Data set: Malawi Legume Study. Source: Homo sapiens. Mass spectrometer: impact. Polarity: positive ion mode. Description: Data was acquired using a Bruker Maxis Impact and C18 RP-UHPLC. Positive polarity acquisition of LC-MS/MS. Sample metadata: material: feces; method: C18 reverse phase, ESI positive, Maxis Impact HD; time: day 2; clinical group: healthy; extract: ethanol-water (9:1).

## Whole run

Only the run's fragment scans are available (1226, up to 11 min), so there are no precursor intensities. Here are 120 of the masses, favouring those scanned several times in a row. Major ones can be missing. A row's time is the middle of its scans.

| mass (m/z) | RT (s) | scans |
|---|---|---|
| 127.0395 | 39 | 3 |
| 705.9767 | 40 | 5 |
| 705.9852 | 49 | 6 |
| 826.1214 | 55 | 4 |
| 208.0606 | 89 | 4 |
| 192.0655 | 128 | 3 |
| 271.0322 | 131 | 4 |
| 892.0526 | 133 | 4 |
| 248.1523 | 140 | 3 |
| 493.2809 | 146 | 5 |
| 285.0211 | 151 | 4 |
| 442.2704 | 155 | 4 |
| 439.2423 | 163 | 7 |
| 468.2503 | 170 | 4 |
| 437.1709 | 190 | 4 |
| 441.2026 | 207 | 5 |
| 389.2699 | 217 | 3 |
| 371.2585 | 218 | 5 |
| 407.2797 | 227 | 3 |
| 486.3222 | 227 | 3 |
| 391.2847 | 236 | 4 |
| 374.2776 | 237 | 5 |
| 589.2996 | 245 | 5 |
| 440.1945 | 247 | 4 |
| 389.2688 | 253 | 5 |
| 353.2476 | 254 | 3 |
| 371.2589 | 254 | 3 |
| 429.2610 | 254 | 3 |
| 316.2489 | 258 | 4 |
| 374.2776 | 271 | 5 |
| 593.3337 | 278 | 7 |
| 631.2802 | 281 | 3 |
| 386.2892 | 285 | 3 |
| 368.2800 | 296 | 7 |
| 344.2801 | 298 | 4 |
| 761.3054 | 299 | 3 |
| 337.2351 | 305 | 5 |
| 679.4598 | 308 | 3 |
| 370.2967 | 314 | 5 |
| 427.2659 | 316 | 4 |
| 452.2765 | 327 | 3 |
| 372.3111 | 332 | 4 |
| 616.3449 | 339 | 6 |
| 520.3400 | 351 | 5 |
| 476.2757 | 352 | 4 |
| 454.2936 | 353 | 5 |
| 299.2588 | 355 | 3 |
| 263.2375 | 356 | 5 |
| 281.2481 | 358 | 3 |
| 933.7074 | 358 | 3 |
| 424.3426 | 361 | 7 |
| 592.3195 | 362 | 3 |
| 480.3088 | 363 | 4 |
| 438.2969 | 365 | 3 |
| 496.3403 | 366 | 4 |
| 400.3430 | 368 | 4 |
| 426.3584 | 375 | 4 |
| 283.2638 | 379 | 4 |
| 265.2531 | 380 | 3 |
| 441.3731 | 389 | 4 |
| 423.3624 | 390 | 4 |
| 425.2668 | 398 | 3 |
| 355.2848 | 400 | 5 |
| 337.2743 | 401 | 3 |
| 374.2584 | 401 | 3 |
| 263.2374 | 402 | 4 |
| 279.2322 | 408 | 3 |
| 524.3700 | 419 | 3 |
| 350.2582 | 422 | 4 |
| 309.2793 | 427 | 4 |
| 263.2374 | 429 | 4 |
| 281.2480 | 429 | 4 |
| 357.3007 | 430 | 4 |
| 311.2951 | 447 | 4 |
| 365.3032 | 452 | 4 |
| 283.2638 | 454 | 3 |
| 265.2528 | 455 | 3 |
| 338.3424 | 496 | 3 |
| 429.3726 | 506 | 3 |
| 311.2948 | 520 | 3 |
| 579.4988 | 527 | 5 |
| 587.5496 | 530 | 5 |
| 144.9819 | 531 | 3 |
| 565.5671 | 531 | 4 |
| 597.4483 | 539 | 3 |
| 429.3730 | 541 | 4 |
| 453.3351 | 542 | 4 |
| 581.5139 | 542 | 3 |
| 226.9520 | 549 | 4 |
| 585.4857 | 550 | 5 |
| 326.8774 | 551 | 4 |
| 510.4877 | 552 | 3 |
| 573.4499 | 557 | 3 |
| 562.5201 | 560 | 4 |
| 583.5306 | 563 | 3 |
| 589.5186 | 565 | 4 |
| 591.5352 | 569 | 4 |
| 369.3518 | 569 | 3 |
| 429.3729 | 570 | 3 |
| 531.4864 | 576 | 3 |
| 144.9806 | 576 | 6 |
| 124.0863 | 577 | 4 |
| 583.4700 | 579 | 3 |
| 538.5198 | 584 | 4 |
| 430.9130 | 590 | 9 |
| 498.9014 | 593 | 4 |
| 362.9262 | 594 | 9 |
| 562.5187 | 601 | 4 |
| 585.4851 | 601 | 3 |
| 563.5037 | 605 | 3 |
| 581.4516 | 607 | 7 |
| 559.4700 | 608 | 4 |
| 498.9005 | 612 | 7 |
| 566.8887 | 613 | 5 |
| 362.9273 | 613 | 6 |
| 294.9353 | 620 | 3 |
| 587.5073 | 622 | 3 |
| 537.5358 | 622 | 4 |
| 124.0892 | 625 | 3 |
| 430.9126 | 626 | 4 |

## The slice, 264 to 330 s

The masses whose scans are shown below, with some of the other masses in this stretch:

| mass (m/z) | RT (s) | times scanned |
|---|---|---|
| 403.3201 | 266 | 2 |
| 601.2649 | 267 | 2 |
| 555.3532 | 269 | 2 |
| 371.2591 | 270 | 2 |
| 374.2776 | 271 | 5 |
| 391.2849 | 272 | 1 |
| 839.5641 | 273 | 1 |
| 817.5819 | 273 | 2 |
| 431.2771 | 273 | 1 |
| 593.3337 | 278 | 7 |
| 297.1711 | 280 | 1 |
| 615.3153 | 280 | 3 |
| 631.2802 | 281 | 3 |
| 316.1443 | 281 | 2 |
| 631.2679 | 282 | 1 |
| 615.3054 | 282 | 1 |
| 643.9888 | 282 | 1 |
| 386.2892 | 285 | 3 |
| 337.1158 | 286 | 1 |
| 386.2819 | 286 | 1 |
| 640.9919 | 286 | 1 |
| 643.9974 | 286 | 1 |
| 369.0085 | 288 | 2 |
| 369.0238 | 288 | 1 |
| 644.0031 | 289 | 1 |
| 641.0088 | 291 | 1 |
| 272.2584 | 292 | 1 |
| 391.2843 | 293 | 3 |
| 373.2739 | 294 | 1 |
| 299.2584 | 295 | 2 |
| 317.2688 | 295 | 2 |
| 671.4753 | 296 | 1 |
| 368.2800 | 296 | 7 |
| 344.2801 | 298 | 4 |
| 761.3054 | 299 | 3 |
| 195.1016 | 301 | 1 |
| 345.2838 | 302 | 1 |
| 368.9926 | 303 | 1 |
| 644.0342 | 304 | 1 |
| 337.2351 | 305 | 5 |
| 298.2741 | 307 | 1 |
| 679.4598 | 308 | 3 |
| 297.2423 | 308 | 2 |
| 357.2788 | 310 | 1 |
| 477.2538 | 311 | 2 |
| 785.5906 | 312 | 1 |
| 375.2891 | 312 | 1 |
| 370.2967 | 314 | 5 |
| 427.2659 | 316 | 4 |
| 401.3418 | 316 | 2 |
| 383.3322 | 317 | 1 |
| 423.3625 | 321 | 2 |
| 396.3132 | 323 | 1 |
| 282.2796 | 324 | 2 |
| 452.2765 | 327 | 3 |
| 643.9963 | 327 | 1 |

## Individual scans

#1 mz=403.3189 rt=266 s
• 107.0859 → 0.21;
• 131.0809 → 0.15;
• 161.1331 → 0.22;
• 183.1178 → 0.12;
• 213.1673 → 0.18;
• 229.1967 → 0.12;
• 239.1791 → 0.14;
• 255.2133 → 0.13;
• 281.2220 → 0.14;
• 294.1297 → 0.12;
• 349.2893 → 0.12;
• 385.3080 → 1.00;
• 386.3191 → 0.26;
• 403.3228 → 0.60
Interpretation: Precursor loses H2O to 385.3080. By mass alone: 131.0809 C5H11N2O2+, 107.0859 C8H11+.

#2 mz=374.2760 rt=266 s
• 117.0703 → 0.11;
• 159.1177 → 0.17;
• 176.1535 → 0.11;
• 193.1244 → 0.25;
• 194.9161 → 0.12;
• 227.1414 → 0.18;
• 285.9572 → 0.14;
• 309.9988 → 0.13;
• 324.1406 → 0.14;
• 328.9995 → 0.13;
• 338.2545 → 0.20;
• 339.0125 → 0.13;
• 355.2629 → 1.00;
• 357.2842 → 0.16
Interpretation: Precursor loses 2 H2O to 338.2545. By mass alone: 117.0703 C9H9+.

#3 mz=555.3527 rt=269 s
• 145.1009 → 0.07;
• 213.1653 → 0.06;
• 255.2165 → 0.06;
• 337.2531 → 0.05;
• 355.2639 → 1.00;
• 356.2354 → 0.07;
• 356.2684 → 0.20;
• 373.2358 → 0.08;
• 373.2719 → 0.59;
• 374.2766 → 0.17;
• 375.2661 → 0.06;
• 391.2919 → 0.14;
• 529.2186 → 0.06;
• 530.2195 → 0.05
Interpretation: C30H51O9+; most likely C30H50O9 as [M+H]+. No structure assigned. Some main peaks are unassigned, so the spectrum may be mixed.

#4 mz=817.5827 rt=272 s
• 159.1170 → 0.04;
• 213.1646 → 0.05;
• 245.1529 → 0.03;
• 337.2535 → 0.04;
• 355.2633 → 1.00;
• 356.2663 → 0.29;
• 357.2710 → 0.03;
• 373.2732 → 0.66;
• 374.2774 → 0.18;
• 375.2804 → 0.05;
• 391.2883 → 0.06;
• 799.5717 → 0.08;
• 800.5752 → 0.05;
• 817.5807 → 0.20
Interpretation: Ion formula C48H81O10+; adduct and structure open. Likely class: Steroids and steroid derivatives.
Peaks: m/z 355.2633 C24H35O2+; m/z 373.2732 C24H37O3+; m/z 799.5717 C48H79O9+ loss of H2O; m/z 817.5807 C48H81O10+ (precursor)

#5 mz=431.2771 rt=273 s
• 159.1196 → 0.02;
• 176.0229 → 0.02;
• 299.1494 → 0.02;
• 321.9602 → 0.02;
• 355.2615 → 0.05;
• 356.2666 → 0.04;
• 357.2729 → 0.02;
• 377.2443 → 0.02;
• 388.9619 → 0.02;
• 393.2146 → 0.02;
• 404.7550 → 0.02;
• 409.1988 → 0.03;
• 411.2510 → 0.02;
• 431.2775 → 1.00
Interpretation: Best ion formula, uncertain: C24H40NaO5+.

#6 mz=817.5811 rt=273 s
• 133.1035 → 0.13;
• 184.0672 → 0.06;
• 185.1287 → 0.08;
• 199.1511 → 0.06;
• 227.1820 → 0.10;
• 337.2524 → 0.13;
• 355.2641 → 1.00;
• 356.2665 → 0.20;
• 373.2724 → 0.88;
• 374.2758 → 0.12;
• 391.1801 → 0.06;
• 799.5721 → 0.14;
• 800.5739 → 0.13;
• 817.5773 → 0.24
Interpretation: Best ion formula, uncertain: C48H81O10+.

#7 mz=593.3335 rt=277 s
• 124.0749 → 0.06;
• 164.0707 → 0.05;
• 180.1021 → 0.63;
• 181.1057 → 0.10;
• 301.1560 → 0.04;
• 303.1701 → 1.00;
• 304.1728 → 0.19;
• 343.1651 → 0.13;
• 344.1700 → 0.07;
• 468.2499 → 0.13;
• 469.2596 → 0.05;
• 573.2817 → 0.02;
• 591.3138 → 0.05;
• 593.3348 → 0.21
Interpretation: C33H45N4O6+; most likely C33H44N4O6 as [M+H]+. No structure assigned. Likely class: Tetrapyrroles and derivatives.
Structure candidates for C33H44N4O6 [M+H]+, most likely first: Urobilinogen, CCC1=C(C)C(Cc2[nH]c(Cc3[nH]c(CC4NC(=O)C(C)=C4CC)c(C)c3CCC(=O)O)c(CCC(=O)O)c2C)NC1=O 0.47; CCC1=C(C)C(Cc2[nH]c(Cc3[nH]c(CC4NC(=O)C(CC)=C4C)c(C)c3CCC(=O)O)c(CCC(=O)O)c2C)NC1=O 0.14; none of these 0.39
Peaks: m/z 124.0749 C7H10NO+; m/z 164.0707 C9H10NO2+; m/z 180.1021 C10H14NO2+; m/z 303.1701 C17H23N2O3+; m/z 343.1651 C19H23N2O4+; m/z 593.3348 C33H45N4O6+ (precursor)

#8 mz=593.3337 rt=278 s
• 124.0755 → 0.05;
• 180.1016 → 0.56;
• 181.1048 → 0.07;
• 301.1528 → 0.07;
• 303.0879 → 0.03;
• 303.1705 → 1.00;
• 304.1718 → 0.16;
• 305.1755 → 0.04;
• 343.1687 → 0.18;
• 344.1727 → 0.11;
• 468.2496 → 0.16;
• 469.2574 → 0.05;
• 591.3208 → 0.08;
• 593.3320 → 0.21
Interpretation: C33H45N4O6+; most likely C33H44N4O6 as [M+H]+. No structure assigned. Likely class: Tetrapyrroles and derivatives.
Structure candidates for C33H44N4O6 [M+H]+, most likely first: Urobilinogen, CCC1=C(C)C(Cc2[nH]c(Cc3[nH]c(CC4NC(=O)C(C)=C4CC)c(C)c3CCC(=O)O)c(CCC(=O)O)c2C)NC1=O 0.47; CCC1=C(C)C(Cc2[nH]c(Cc3[nH]c(CC4NC(=O)C(CC)=C4C)c(C)c3CCC(=O)O)c(CCC(=O)O)c2C)NC1=O 0.14; none of these 0.39
Peaks: m/z 124.0755 C7H10NO+; m/z 180.1016 C10H14NO2+; m/z 301.1528 C17H21N2O3+; m/z 303.1705 C17H23N2O3+; m/z 343.1687 C24H23O2+; m/z 344.1727 C19H24N2O4+•; m/z 469.2574 C28H37O6+; m/z 593.3320 C33H45N4O6+ (precursor)

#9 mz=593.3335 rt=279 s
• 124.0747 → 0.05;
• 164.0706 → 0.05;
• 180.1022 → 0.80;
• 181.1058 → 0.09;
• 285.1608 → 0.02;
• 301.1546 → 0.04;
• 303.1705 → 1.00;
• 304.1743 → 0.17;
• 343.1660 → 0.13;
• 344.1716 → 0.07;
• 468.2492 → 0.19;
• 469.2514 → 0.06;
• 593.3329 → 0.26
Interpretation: C33H45N4O6+; most likely C33H44N4O6 as [M+H]+. No structure assigned. Likely class: Tetrapyrroles and derivatives.
Structure candidates for C33H44N4O6 [M+H]+, most likely first: Urobilinogen, CCC1=C(C)C(Cc2[nH]c(Cc3[nH]c(CC4NC(=O)C(C)=C4CC)c(C)c3CCC(=O)O)c(CCC(=O)O)c2C)NC1=O 0.47; CCC1=C(C)C(Cc2[nH]c(Cc3[nH]c(CC4NC(=O)C(CC)=C4C)c(C)c3CCC(=O)O)c(CCC(=O)O)c2C)NC1=O 0.14; none of these 0.39
Peaks: m/z 124.0747 C7H10NO+; m/z 164.0706 C9H10NO2+; m/z 180.1022 C10H14NO2+; m/z 301.1546 C17H21N2O3+; m/z 303.1705 C17H23N2O3+; m/z 343.1660 C22H21N3O+•; m/z 468.2492 C26H34N3O5+; m/z 593.3329 C33H45N4O6+ (precursor)

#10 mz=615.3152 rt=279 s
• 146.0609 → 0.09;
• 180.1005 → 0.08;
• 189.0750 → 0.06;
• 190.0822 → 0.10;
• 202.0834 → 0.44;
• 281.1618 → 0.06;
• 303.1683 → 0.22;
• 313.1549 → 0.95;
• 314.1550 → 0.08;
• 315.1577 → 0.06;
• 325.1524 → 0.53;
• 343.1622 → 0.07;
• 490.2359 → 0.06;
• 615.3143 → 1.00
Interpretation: Appears at about the same time as scan 7, and the two masses fit one molecule, C33H44N4O6, as [M+H]+ there and [M+Na]+ here. [M+Na]+ of C33H44N4O6; best candidate, uncertain: Urobilinogen, CCC1=C(C)C(Cc2[nH]c(Cc3[nH]c(CC4NC(=O)C(C)=C4CC)c(C)c3CCC(=O)O)c(CCC(=O)O)c2C)NC1=O. Likely class: Tetrapyrroles and derivatives.
Structure candidates for C33H44N4O6 [M+Na]+, most likely first: Urobilinogen, CCC1=C(C)C(Cc2[nH]c(Cc3[nH]c(CC4NC(=O)C(C)=C4CC)c(C)c3CCC(=O)O)c(CCC(=O)O)c2C)NC1=O 0.64; CCC1=C(C)C(Cc2[nH]c(Cc3[nH]c(CC4NC(=O)C(CC)=C4C)c(C)c3CCC(=O)O)c(CCC(=O)O)c2C)NC1=O 0.09; none of these 0.27
Peaks: m/z 190.0822 C6H12N3O4+; m/z 202.0834 C10H13NNaO2+; m/z 281.1618 C16H22N2NaO+; m/z 343.1622 C17H24N2NaO4+; m/z 615.3143 C33H44N4NaO6+ (precursor)

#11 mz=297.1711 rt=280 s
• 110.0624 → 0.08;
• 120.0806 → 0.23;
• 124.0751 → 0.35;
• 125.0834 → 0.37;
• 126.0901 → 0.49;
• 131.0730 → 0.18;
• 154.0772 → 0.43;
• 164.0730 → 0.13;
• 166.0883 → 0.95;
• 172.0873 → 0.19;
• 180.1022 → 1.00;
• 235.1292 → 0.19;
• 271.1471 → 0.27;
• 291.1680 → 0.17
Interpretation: By mass alone: 120.0806 C8H10N+.

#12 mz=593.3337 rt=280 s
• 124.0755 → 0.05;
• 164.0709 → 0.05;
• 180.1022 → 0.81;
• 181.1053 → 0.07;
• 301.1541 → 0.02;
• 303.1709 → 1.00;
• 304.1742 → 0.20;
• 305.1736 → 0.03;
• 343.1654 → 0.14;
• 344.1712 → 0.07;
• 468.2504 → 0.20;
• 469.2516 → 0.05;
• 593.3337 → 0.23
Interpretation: Appears at about the same time as scan 10, and the two masses fit one molecule, C33H44N4O6, as [M+Na]+ there and [M+H]+ here. That would make the ion C33H45N4O6+.
Structure candidates for C33H44N4O6 [M+H]+, most likely first: Urobilinogen, CCC1=C(C)C(Cc2[nH]c(Cc3[nH]c(CC4NC(=O)C(C)=C4CC)c(C)c3CCC(=O)O)c(CCC(=O)O)c2C)NC1=O 0.47; CCC1=C(C)C(Cc2[nH]c(Cc3[nH]c(CC4NC(=O)C(CC)=C4C)c(C)c3CCC(=O)O)c(CCC(=O)O)c2C)NC1=O 0.14; none of these 0.39
Peaks: m/z 124.0755 C7H10NO+; m/z 164.0709 C9H10NO2+; m/z 180.1022 C10H14NO2+; m/z 303.1709 C17H23N2O3+; m/z 343.1654 C19H23N2O4+; m/z 468.2504 C31H34NO3+; m/z 593.3337 C33H45N4O6+ (precursor)

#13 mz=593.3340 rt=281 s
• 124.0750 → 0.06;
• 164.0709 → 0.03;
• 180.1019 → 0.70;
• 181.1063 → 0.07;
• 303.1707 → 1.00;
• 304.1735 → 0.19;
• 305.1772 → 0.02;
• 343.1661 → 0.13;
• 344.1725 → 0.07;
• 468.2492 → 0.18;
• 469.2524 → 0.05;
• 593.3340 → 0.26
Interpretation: Elutes with scan 10, and the two masses fit one molecule, C33H44N4O6, as [M+Na]+ there and [M+H]+ here. The ion is then C33H45N4O6+.
Structure candidates for C33H44N4O6 [M+H]+, most likely first: Urobilinogen, CCC1=C(C)C(Cc2[nH]c(Cc3[nH]c(CC4NC(=O)C(C)=C4CC)c(C)c3CCC(=O)O)c(CCC(=O)O)c2C)NC1=O 0.47; CCC1=C(C)C(Cc2[nH]c(Cc3[nH]c(CC4NC(=O)C(CC)=C4C)c(C)c3CCC(=O)O)c(CCC(=O)O)c2C)NC1=O 0.14; none of these 0.39
Peaks: m/z 124.0750 C7H10NO+; m/z 180.1019 C10H14NO2+; m/z 303.1707 C17H23N2O3+; m/z 343.1661 C22H21N3O+•; m/z 468.2492 C26H34N3O5+; m/z 593.3340 C33H45N4O6+ (precursor)

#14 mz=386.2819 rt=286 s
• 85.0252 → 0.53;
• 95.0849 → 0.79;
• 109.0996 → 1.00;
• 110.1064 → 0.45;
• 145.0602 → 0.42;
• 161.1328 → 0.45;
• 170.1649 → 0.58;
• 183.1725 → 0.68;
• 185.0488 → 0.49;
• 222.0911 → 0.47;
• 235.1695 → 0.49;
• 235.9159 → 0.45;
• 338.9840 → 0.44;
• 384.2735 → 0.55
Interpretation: By mass alone: 161.1328 C12H17+, 145.0602 C5H9N2O3+, 95.0849 C7H11+.

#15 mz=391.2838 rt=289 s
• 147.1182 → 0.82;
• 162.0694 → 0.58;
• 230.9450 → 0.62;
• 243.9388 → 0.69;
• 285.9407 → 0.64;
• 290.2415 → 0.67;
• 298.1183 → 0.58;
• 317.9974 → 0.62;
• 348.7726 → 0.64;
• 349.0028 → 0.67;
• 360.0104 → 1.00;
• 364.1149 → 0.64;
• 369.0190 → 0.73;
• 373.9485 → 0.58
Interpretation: Best ion formula, uncertain: C24H39O4+. A better scan would help confirm this. Some main peaks are unassigned, so the spectrum may be mixed.

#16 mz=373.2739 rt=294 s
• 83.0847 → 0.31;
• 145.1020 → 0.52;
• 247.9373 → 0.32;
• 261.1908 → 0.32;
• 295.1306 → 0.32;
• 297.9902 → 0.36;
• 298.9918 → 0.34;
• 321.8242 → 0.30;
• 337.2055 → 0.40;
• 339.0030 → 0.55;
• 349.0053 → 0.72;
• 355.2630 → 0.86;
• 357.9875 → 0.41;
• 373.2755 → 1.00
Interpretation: Precursor loses H2O to 355.2630. By mass alone: 83.0847 C6H11+.

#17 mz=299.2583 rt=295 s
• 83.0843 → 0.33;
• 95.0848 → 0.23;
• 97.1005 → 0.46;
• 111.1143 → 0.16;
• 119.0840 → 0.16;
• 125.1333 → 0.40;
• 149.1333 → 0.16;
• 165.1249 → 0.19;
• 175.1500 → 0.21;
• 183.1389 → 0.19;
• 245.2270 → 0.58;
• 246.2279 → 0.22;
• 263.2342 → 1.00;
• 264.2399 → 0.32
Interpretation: Ion formula C18H35O3+; adduct and structure open.

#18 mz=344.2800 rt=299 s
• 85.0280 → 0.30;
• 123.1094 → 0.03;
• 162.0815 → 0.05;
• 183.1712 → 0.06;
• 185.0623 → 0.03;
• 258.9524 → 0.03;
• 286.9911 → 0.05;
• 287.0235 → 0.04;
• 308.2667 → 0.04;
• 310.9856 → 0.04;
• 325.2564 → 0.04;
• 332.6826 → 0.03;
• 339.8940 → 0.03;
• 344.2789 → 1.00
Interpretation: Ion formula C19H38NO4+; adduct and structure open.

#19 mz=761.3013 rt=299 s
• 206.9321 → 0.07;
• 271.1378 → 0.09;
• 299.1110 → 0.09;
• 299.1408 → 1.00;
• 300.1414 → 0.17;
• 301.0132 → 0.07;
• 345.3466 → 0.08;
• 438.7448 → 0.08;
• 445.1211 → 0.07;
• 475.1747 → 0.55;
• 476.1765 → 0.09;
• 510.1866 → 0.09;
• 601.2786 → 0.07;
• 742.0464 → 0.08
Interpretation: C39H45N4O12+; most likely C39H44N4O12 as [M+H]+. No structure assigned. A better scan would help confirm this.
Structure candidates for C39H44N4O12 [M+H]+, most likely first: Bilirubin glucuronide, C=CC1=C(C)C(=Cc2[nH]c(Cc3[nH]c(C=C4NC(=O)C(C)=C4C=C)c(C)c3CCC(=O)O)c(CCC(=O)OC3OC(C(=O)O)C(O)C(O)C3O)c2C)NC1=O 0.16; mono(glucosyluronic acid)bilirubin, C=CC1=C(C)C(=Cc2[nH]c(Cc3[nH]c(C=C4NC(=O)C(C)=C4C=C)c(C)c3CCC(=O)OC3OC(C(=O)O)C(O)C(O)C3O)c(CCC(=O)O)c2C)NC1=O 0.11; C=CC1=C(C)C(=Cc2[nH]c(Cc3[nH]c(C=C4NC(=O)C(C)=C4C=C)c(C)c3CCC(=O)O)c(CCC(=O)OC3C(O)OC(C(=O)O)C(O)C3O)c2C)NC1=O 0.04; C=CC1=C(C)C(=CC2=NC(Cc3[nH]c(C=C4NC(=O)C(C)=C4C=C)c(C)c3CCC(=O)OC3OC(C(=O)O)C(O)C(O)C3O)C(CCC(=O)O)=C2C)NC1=O 0.03; C=CC1=C(C)C(=Cc2[nH]c(Cc3[nH]c(C=C4NC(=O)C(C)=C4C=C)c(C)c3CCC(=O)OC3C(O)C(O)OC(C(=O)O)C3O)c(CCC(=O)O)c2C)NC1=O 0.03; none of these 0.63
Peaks: m/z 271.1378 C10H23O8+; m/z 299.1110 C14H19O7+; m/z 299.1408 C20H17N3+•; m/z 510.1866 C26H28N3O8+

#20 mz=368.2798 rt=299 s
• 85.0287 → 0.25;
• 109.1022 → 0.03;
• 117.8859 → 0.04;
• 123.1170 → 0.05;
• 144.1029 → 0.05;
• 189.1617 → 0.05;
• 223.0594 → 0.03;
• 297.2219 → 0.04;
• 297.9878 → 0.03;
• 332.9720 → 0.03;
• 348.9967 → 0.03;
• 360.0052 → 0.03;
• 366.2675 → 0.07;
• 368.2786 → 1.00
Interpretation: Ion formula C21H38NO4+; adduct and structure open.

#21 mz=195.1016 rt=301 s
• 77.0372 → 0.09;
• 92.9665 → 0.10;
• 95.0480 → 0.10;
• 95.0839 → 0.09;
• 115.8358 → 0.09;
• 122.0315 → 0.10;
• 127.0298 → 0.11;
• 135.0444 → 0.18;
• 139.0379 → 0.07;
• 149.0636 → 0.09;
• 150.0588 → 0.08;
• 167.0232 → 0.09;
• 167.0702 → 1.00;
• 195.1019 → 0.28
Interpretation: C11H15O3+; most likely C11H14O3 as [M+H]+. No structure assigned.
Structure candidates for C11H14O3 [M+H]+, most likely first: Butyl paraben, CCCCOC(=O)c1ccc(O)cc1 0.13; Ethyl 4-ethoxybenzoate, CCOC(=O)c1ccc(OCC)cc1 0.08; none of these 0.79
Peaks: m/z 95.0480 C6H7O+; m/z 135.0444 C8H7O2+ loss of C3H8O; m/z 139.0379 C7H7O3+ loss of C4H8; m/z 167.0702 C9H11O3+ loss of C2H4; m/z 195.1019 C11H15O3+ (precursor)

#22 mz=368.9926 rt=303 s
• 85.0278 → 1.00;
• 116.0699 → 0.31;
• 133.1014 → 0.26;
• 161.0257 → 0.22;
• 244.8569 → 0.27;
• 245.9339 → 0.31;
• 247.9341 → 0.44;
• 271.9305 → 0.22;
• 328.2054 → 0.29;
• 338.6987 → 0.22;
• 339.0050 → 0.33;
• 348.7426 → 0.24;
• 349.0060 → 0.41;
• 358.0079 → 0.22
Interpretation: By mass alone: 133.1014 C10H13+, 116.0699 C5H10NO2+, 85.0278 C4H5O2+.

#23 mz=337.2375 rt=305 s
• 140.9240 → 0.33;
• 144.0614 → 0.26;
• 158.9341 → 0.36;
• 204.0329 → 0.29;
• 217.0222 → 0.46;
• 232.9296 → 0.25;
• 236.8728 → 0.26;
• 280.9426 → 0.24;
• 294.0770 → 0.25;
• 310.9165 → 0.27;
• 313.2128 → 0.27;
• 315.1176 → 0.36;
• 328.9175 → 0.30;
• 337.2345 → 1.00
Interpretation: Best ion formula, uncertain: C20H33O4+. A better scan would help confirm this.

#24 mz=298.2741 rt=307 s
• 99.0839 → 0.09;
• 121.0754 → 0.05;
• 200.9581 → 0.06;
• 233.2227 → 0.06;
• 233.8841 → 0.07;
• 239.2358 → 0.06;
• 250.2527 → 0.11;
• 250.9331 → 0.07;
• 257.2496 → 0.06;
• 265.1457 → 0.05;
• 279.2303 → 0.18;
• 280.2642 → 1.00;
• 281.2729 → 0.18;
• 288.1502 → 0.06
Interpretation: Ion formula C18H36NO2+; adduct and structure open.

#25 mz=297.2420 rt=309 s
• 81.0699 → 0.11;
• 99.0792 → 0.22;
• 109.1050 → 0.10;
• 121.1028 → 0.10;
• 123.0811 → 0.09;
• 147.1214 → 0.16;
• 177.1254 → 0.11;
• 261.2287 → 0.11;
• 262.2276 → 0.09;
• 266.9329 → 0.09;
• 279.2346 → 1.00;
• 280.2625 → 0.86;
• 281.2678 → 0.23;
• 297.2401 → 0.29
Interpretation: Best ion formula, uncertain: C18H33O3+.

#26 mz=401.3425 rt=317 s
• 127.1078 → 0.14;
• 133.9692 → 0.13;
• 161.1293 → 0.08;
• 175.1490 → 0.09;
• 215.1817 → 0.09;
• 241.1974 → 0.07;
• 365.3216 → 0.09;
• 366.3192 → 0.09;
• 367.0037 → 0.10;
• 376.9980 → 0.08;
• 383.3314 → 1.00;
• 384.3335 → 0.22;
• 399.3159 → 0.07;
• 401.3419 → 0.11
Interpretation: Ion formula C27H45O2+; adduct and structure open.
Peaks: m/z 383.3314 C27H43O+ loss of H2O; m/z 401.3419 C27H45O2+ (precursor)

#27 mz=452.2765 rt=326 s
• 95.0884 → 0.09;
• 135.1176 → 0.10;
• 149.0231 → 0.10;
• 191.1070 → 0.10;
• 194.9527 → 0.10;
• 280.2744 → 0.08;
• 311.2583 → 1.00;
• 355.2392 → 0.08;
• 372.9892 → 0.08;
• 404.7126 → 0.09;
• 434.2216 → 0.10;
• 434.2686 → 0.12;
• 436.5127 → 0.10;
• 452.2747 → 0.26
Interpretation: LPE 16:1, C21H42NO7P, [M+H]+; lysophosphatidylethanolamine by its class-specific fragments.
Peaks: m/z 149.0231 C8H5O3+; m/z 191.1070 C12H15O2+; m/z 311.2583 C19H35O3+; m/z 355.2392 C20H36O3P+; m/z 452.2747 C21H43NO7P+ (precursor)

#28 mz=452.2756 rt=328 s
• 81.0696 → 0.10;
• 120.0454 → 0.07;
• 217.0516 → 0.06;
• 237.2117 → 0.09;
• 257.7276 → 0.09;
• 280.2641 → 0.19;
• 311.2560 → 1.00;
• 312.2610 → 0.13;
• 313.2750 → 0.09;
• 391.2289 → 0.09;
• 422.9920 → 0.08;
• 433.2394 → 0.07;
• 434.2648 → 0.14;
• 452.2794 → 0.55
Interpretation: lysophosphatidylethanolamine; LPE 16:1; C21H42NO7P; [M+H]+.
Peaks: m/z 81.0696 C6H9+; m/z 280.2641 C18H34NO+; m/z 311.2560 C19H35O3+; m/z 434.2648 C21H41NO6P+ loss of H2O; m/z 452.2794 C21H43NO7P+ (precursor)

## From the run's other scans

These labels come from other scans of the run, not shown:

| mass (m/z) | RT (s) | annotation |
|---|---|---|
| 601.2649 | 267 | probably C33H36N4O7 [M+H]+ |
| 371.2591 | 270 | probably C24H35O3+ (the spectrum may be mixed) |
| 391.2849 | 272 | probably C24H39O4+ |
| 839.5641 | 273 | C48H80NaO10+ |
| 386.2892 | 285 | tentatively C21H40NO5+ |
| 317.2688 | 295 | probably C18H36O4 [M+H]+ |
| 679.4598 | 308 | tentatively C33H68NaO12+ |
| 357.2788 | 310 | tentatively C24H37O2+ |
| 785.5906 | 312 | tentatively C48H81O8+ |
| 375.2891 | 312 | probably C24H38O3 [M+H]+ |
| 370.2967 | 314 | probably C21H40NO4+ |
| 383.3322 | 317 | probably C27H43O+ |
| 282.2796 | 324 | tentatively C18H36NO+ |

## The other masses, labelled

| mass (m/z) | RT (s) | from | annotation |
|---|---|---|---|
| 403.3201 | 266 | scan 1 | no label |
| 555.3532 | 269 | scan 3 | probably C30H50O9 [M+H]+ (the spectrum may be mixed) |
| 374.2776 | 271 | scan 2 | no label |
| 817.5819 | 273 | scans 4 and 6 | C48H81O10+ |
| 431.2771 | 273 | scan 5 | tentatively C24H40NaO5+ |
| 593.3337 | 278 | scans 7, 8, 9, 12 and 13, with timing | probably [M+H]+ of the molecule that gives 615.3153 (tentatively Urobilinogen) |
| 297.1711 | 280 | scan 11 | no label |
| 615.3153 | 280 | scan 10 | tentatively Urobilinogen, C33H44N4O6 [M+Na]+ |
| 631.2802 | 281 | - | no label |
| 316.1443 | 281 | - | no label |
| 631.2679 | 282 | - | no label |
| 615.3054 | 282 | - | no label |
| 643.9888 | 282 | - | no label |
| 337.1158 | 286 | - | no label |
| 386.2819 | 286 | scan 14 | no label |
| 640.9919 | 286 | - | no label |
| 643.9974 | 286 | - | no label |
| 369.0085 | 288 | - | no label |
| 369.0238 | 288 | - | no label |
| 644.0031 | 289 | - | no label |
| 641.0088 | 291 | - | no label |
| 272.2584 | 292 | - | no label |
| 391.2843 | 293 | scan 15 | tentatively C24H39O4+ (the spectrum may be mixed) |
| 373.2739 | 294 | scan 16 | no label |
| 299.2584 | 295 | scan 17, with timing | probably [M+H-H2O]+ of the molecule that gives 317.2688 (C18H36O4) |
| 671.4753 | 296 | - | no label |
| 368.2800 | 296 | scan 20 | probably C21H38NO4+ |
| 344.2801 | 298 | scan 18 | probably C19H38NO4+ |
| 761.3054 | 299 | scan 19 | probably C39H44N4O12 [M+H]+ |
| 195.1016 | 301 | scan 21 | probably C11H14O3 [M+H]+ |
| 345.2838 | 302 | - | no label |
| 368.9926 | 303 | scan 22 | no label |
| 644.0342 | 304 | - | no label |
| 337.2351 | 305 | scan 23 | tentatively C20H33O4+ |
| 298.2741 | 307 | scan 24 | probably C18H36NO2+ |
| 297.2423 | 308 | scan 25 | tentatively C18H33O3+ |
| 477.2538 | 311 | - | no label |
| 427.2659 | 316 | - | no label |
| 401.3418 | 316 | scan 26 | C27H45O2+ |
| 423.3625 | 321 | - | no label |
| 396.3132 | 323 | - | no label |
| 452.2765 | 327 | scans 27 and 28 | LPE 16:1, C21H42NO7P [M+H]+ |
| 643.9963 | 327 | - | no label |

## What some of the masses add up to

- At 280 s, 2 masses probably come from one molecule, tentatively Urobilinogen (C33H44N4O6): 615.3153 [M+Na]+ and 593.3337 [M+H]+.
- At 295 s, 2 masses probably come from one molecule, C18H36O4: 317.2688 [M+H]+ and 299.2584 [M+H-H2O]+.